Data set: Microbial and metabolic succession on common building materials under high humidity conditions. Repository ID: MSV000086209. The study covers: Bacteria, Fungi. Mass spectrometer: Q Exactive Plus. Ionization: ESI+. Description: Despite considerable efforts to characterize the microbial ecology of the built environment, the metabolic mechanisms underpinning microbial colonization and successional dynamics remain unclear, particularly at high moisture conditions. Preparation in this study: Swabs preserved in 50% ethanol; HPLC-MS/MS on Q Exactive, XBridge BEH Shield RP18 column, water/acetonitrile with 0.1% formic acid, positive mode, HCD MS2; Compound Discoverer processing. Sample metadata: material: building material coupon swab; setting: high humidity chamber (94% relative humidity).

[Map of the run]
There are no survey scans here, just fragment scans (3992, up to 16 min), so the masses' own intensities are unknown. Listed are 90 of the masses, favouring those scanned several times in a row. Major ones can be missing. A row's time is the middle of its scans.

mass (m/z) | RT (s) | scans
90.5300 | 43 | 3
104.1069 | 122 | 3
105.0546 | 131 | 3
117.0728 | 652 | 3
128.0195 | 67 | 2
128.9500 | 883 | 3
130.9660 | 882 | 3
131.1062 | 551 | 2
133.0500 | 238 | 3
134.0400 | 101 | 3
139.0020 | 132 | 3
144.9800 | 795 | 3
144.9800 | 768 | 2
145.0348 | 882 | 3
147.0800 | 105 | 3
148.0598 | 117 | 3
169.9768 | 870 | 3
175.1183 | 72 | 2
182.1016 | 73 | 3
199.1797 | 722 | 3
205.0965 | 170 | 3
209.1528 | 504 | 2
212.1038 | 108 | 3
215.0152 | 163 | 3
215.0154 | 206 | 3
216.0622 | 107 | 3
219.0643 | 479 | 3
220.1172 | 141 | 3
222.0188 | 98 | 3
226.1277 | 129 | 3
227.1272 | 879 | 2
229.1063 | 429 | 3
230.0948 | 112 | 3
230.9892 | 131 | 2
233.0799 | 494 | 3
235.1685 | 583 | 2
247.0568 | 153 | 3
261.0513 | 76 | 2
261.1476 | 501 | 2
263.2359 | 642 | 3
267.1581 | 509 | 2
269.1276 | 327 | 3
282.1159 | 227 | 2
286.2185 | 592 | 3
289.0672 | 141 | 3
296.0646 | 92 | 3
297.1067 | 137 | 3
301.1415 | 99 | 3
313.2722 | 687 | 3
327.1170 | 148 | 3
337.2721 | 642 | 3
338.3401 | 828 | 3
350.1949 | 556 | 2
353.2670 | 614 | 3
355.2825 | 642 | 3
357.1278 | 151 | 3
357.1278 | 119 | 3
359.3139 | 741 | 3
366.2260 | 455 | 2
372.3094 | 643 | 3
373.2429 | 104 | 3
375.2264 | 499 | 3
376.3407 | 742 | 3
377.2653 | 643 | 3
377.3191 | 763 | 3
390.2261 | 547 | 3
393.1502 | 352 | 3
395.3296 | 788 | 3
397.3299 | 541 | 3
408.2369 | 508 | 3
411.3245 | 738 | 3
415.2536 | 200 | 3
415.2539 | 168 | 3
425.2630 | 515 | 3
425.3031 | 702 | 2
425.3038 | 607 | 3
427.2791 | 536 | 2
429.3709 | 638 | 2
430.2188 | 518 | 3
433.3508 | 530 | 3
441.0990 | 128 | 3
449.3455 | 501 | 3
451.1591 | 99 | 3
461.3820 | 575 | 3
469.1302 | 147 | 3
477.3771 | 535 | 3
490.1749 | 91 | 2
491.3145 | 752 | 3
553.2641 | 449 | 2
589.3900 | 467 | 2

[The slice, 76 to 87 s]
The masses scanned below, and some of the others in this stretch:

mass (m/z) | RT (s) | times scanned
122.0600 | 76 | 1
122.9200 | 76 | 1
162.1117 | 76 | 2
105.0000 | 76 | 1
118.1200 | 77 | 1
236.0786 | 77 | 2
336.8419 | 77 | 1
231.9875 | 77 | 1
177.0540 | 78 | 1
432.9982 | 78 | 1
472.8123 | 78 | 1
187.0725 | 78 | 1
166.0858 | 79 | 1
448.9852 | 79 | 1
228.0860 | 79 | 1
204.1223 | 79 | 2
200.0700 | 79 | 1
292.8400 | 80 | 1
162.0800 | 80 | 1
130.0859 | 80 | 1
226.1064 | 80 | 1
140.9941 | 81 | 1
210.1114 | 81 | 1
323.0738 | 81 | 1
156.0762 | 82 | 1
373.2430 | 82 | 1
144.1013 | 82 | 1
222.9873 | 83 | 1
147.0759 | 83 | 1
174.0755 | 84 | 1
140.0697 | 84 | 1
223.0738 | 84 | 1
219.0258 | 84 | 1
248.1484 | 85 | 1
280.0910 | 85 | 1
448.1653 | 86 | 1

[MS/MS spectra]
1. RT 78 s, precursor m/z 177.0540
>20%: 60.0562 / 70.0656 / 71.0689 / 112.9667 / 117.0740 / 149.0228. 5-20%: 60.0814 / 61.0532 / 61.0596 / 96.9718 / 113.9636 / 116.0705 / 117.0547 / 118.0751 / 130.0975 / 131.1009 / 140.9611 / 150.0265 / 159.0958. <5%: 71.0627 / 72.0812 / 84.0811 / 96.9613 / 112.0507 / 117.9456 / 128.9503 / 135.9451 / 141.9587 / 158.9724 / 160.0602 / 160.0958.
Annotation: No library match. No formula scored well. Mass differences fit C2H4 to 149.0228. Low-mass fragments fit 116.0705 C5H10NO2+, 70.0656 C4H8N+, 60.0814 C3H10N+. Possible markers: 70.0656 (proline immonium).

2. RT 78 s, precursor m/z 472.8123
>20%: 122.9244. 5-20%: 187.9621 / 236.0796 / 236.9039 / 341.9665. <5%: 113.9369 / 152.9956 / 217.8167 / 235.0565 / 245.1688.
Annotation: Likely inorganic or metal-containing ion. Confidence 0.80.

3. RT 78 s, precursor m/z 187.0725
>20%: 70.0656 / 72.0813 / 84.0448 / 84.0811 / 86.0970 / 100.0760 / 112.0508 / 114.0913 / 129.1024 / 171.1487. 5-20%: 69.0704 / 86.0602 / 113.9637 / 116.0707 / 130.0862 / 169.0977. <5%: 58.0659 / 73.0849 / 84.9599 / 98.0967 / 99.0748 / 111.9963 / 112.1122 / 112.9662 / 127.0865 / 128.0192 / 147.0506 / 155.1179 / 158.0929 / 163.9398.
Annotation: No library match. No formula scored well. Low-mass fragments fit 116.0707 C5H10NO2+, 100.0760 C5H10NO+, 86.0602 C4H8NO+, 84.0811 C5H10N+, 84.0448 C4H6NO+, 72.0813 C4H10N+, 70.0656 C4H8N+, 69.0704 C5H9+. Possible markers: 84.0811 (lysine or pipecolate immonium), 84.0448 (glutamate or glutamine fragment), 70.0656 (proline immonium).

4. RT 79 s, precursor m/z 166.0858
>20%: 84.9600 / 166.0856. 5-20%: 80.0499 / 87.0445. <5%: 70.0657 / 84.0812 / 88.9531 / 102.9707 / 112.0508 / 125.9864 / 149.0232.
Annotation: Ion C9H12NO2+, likely [M+H]+ of C9H11NO2; structure open. Some main peaks are unassigned, so the spectrum may be mixed.

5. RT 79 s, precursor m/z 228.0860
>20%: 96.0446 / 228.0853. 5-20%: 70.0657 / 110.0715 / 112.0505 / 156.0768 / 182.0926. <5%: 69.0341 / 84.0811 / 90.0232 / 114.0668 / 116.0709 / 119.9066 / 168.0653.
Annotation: Ion formula probably C10H14NO5+. Confidence 0.65.
Fragment ions:
228.0853 = C10H14NO5+ (precursor)
168.0653 = C8H10NO3+ (loss of C2H4O2)
96.0446 = C5H6NO+ (loss of C5H8O4)
70.0657 = C4H8N+ (loss of C6H6O5)
Possible structures for C10H13NO5 [M+H]+ (probability):
10% O=c1ccn(C2OC(CO)C(O)C2O)cc1
90% not listed

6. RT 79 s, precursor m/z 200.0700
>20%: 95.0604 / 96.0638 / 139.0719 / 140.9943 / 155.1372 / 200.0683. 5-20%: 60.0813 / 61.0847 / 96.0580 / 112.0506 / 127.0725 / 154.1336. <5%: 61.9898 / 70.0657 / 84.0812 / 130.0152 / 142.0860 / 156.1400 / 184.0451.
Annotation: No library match. No formula scored well. Low-mass fragments fit 95.0604 C5H7N2+, 60.0813 C3H10N+.

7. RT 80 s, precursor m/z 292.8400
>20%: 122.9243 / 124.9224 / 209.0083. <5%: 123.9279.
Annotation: Likely inorganic or metal-containing ion. Confidence 0.80.

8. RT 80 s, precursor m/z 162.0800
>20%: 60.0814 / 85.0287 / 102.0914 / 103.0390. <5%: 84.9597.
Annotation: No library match. No formula scored well. Low-mass fragments fit 60.0814 C3H10N+.

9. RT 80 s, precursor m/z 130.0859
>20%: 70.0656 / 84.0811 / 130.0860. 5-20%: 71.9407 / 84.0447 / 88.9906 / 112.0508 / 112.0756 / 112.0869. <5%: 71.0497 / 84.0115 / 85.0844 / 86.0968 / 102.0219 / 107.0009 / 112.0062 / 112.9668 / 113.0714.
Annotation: Ion C6H12NO2+, likely [M+H]+ of C6H11NO2; structure open. Confidence 0.84.
Fragment ions:
130.0860 = C6H12NO2+ (precursor)
112.0756 = C6H10NO+ (loss of H2O)
84.0811 = C5H10N+ (loss of CH2O2)
84.0447 = C4H6NO+ (loss of C2H6O)
70.0656 = C4H8N+ (loss of C2H4O2)
Possible structures for C6H11NO2 [M+H]+ (probability):
6% 3-iminohexanoic acid, CCCC(=N)CC(=O)O
4% 5-iminohexanoic acid, CC(=N)CCCC(=O)O
4% O=C(O)CC1CCCN1
86% not listed

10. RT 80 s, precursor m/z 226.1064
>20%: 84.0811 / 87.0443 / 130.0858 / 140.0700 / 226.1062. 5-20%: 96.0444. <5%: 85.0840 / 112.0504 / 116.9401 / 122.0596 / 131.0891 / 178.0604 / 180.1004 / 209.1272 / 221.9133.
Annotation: Ion formula probably C11H16NO4+. Confidence 0.67.
Fragment ions:
226.1062 = C11H16NO4+ (precursor)
140.0700 = C7H10NO2+ (loss of C4H6O2)
130.0858 = C6H12NO2+ (loss of C5H4O2)
122.0596 = C7H8NO+ (loss of C4H8O3)
96.0444 = C5H6NO+ (loss of C6H10O3)
87.0443 = C4H7O2+ (loss of C7H9NO2)
84.0811 = C5H10N+ (loss of C6H6O4)

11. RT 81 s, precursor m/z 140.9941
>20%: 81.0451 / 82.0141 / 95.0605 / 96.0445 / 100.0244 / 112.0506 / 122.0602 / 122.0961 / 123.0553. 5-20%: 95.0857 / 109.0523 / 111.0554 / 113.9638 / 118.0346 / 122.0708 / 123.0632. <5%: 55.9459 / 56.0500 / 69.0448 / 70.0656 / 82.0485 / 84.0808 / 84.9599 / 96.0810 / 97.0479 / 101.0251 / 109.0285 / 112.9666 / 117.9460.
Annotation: Ion formula probably C2H6O5P+.

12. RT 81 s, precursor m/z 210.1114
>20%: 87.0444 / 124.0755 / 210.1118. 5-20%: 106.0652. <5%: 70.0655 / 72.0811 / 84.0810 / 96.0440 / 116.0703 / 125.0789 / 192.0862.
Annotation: Composition C11H16NO3+; not identified further. Confidence 0.99.
Fragment ions:
210.1118 = C11H16NO3+ (precursor)
124.0755 = C7H10NO+ (loss of C4H6O2)
106.0652 = C7H8N+ (loss of C4H8O3)
87.0444 = C4H7O2+ (loss of C7H9NO)
84.0810 = C5H10N+ (loss of C6H6O3)

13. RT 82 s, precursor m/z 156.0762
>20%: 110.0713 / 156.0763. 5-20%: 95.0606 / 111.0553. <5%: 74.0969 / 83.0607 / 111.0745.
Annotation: histidine, NC(Cc1c[nH]cn1)C(=O)O; C6H9N3O2, [M+H]+. No standard was run. Confidence 0.90.
Fragment ions:
156.0763 = C6H10N3O2+ (precursor)
111.0553 = C5H7N2O+ (loss of CH3NO)
110.0713 = C5H8N3+ histidine immonium
95.0606 = C5H7N2+ (loss of CH3NO2)
Possible structures for C6H9N3O2 [M+H]+ (probability):
90% histidine, NC(Cc1c[nH]cn1)C(=O)O
10% not listed

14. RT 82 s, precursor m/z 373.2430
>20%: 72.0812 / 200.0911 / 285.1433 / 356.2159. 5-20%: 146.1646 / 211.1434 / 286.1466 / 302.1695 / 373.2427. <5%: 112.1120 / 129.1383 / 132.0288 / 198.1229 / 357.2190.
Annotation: Ion C17H33N4O5+, likely [M+H]+ of C17H32N4O5; structure open. Confidence 0.99. Class: Carboxylic acids and derivatives.
Fragment ions:
373.2427 = C17H33N4O5+ (precursor)
302.1695 = C13H24N3O5+ (loss of C4H9N)
285.1433 = C13H21N2O5+ (loss of C4H12N2)
211.1434 = C11H19N2O2+ (loss of C6H14N2O3)
200.0911 = C9H14NO4+ (loss of C8H19N3O)
146.1646 = C7H20N3+
132.0288 = C4H6NO4+
129.1383 = C7H17N2+
72.0812 = C4H10N+
Possible structures for C17H32N4O5 [M+H]+ (probability):
19% Kojistatin A, CCC(C)C(NC(=O)C1OC1C(=O)O)C(=O)NCCCCNCCCN
10% CC(C)CC(NC(=O)C1OC1C(=O)O)C(=O)N(CCCN)CCCCN
6% CCC(C)C(NC(=O)C1OC1C(=O)O)C(=O)NCCCNCCCCN (in silico)
65% not listed

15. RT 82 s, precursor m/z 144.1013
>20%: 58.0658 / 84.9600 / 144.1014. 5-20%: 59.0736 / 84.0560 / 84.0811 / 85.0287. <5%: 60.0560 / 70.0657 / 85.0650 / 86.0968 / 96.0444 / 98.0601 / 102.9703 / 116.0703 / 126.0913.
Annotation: Composition C7H14NO2+; not identified further. Confidence 0.99.
Fragment ions:
144.1014 = C7H14NO2+ (precursor)
86.0968 = C5H12N+ (loss of C2H2O2)
85.0650 = C5H9O+ (loss of C2H5NO)
85.0287 = C4H5O2+ (loss of C3H9N)
84.0811 = C5H10N+ (loss of C2H4O2)
70.0657 = C4H8N+ (loss of C3H6O2)
58.0658 = C3H8N+ (loss of C4H6O2)

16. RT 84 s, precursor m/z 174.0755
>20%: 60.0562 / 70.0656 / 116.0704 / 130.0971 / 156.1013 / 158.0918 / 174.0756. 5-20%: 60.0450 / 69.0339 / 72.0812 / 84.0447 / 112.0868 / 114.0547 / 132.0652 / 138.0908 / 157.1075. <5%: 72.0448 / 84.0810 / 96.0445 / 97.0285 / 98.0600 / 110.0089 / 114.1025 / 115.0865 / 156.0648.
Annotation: Ion C7H12NO4+, likely [M+H]+ of C7H11NO4; structure open. Confidence 0.74.
Fragment ions:
174.0756 = C7H12NO4+ (precursor)
132.0652 = C5H10NO3+ (loss of C2H2O)
116.0704 = C5H10NO2+ (loss of C2H2O2)
114.0547 = C5H8NO2+ (loss of C2H4O2)
97.0285 = C5H5O2+ (loss of C2H7NO2)
84.0447 = C4H6NO+ (loss of C3H6O3)
72.0812 = C4H10N+ (loss of C3H2O4)
72.0448 = C3H6NO+ (loss of C4H6O3)
70.0656 = C4H8N+ (loss of C3H4O4)
69.0339 = C4H5O+ (loss of C3H7NO3)
60.0450 = C2H6NO+ (loss of C5H6O3)

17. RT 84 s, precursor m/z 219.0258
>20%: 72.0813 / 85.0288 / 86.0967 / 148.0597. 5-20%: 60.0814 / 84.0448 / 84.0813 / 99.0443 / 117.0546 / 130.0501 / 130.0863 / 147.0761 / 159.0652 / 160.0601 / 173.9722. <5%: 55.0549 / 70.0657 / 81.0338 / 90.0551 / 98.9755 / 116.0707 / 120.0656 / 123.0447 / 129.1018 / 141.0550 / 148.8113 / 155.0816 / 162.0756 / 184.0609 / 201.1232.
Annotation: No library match. No formula scored well. Low-mass fragments fit 99.0443 C5H7O2+, 85.0288 C4H5O2+. Possible markers: 85.0288 (the acylcarnitine marker).

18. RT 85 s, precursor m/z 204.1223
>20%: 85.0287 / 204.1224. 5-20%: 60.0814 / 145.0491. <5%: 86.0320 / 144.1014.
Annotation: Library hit: Acetylcarnitine; C9H18NO4; [M]+; CC(=O)OC(CC(=O)O)C[N+](C)(C)C.
Fragment ions:
204.1224 = C9H18NO4+ (precursor)
145.0491 = C6H9O4+ (piece *CC(CC(=O)O)OC(C)=O)
144.1014 = C7H14NO2+ (loss of C2H4O2)
85.0287 = C4H5O2+ acylcarnitine marker
60.0814 = C3H10N+ protonated trimethylamine

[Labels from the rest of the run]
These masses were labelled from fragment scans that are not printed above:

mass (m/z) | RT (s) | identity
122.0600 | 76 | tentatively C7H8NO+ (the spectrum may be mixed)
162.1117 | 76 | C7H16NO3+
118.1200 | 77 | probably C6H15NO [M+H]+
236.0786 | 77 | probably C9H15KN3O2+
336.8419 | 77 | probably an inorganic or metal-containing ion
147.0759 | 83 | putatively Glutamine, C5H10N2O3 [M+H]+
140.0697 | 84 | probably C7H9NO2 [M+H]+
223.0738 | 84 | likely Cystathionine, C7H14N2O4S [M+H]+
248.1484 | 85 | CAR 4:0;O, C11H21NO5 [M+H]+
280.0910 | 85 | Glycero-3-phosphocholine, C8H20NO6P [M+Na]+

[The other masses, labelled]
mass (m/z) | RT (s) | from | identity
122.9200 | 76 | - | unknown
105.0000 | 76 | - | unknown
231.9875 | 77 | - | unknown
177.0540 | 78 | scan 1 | unknown
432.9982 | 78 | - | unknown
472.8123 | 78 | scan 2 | probably an inorganic or metal-containing ion
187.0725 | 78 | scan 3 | unknown
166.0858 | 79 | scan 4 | probably C9H11NO2 [M+H]+ (the spectrum may be mixed)
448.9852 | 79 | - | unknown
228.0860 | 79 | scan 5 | tentatively C10H14NO5+
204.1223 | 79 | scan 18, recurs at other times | putatively Acetylcarnitine, C9H18NO4 [M]+ (perhaps background, or a peak's tail)
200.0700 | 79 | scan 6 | unknown
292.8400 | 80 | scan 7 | probably an inorganic or metal-containing ion
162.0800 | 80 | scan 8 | unknown
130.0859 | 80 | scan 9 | probably C6H11NO2 [M+H]+
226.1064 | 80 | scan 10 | tentatively C11H16NO4+
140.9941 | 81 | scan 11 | tentatively C2H6O5P+
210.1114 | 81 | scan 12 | C11H16NO3+
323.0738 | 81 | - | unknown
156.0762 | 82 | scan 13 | histidine, C6H9N3O2 [M+H]+
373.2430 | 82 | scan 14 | probably C17H32N4O5 [M+H]+
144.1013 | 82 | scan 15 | C7H14NO2+
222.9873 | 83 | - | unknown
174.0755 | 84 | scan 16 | probably C7H11NO4 [M+H]+
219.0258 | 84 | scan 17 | unknown
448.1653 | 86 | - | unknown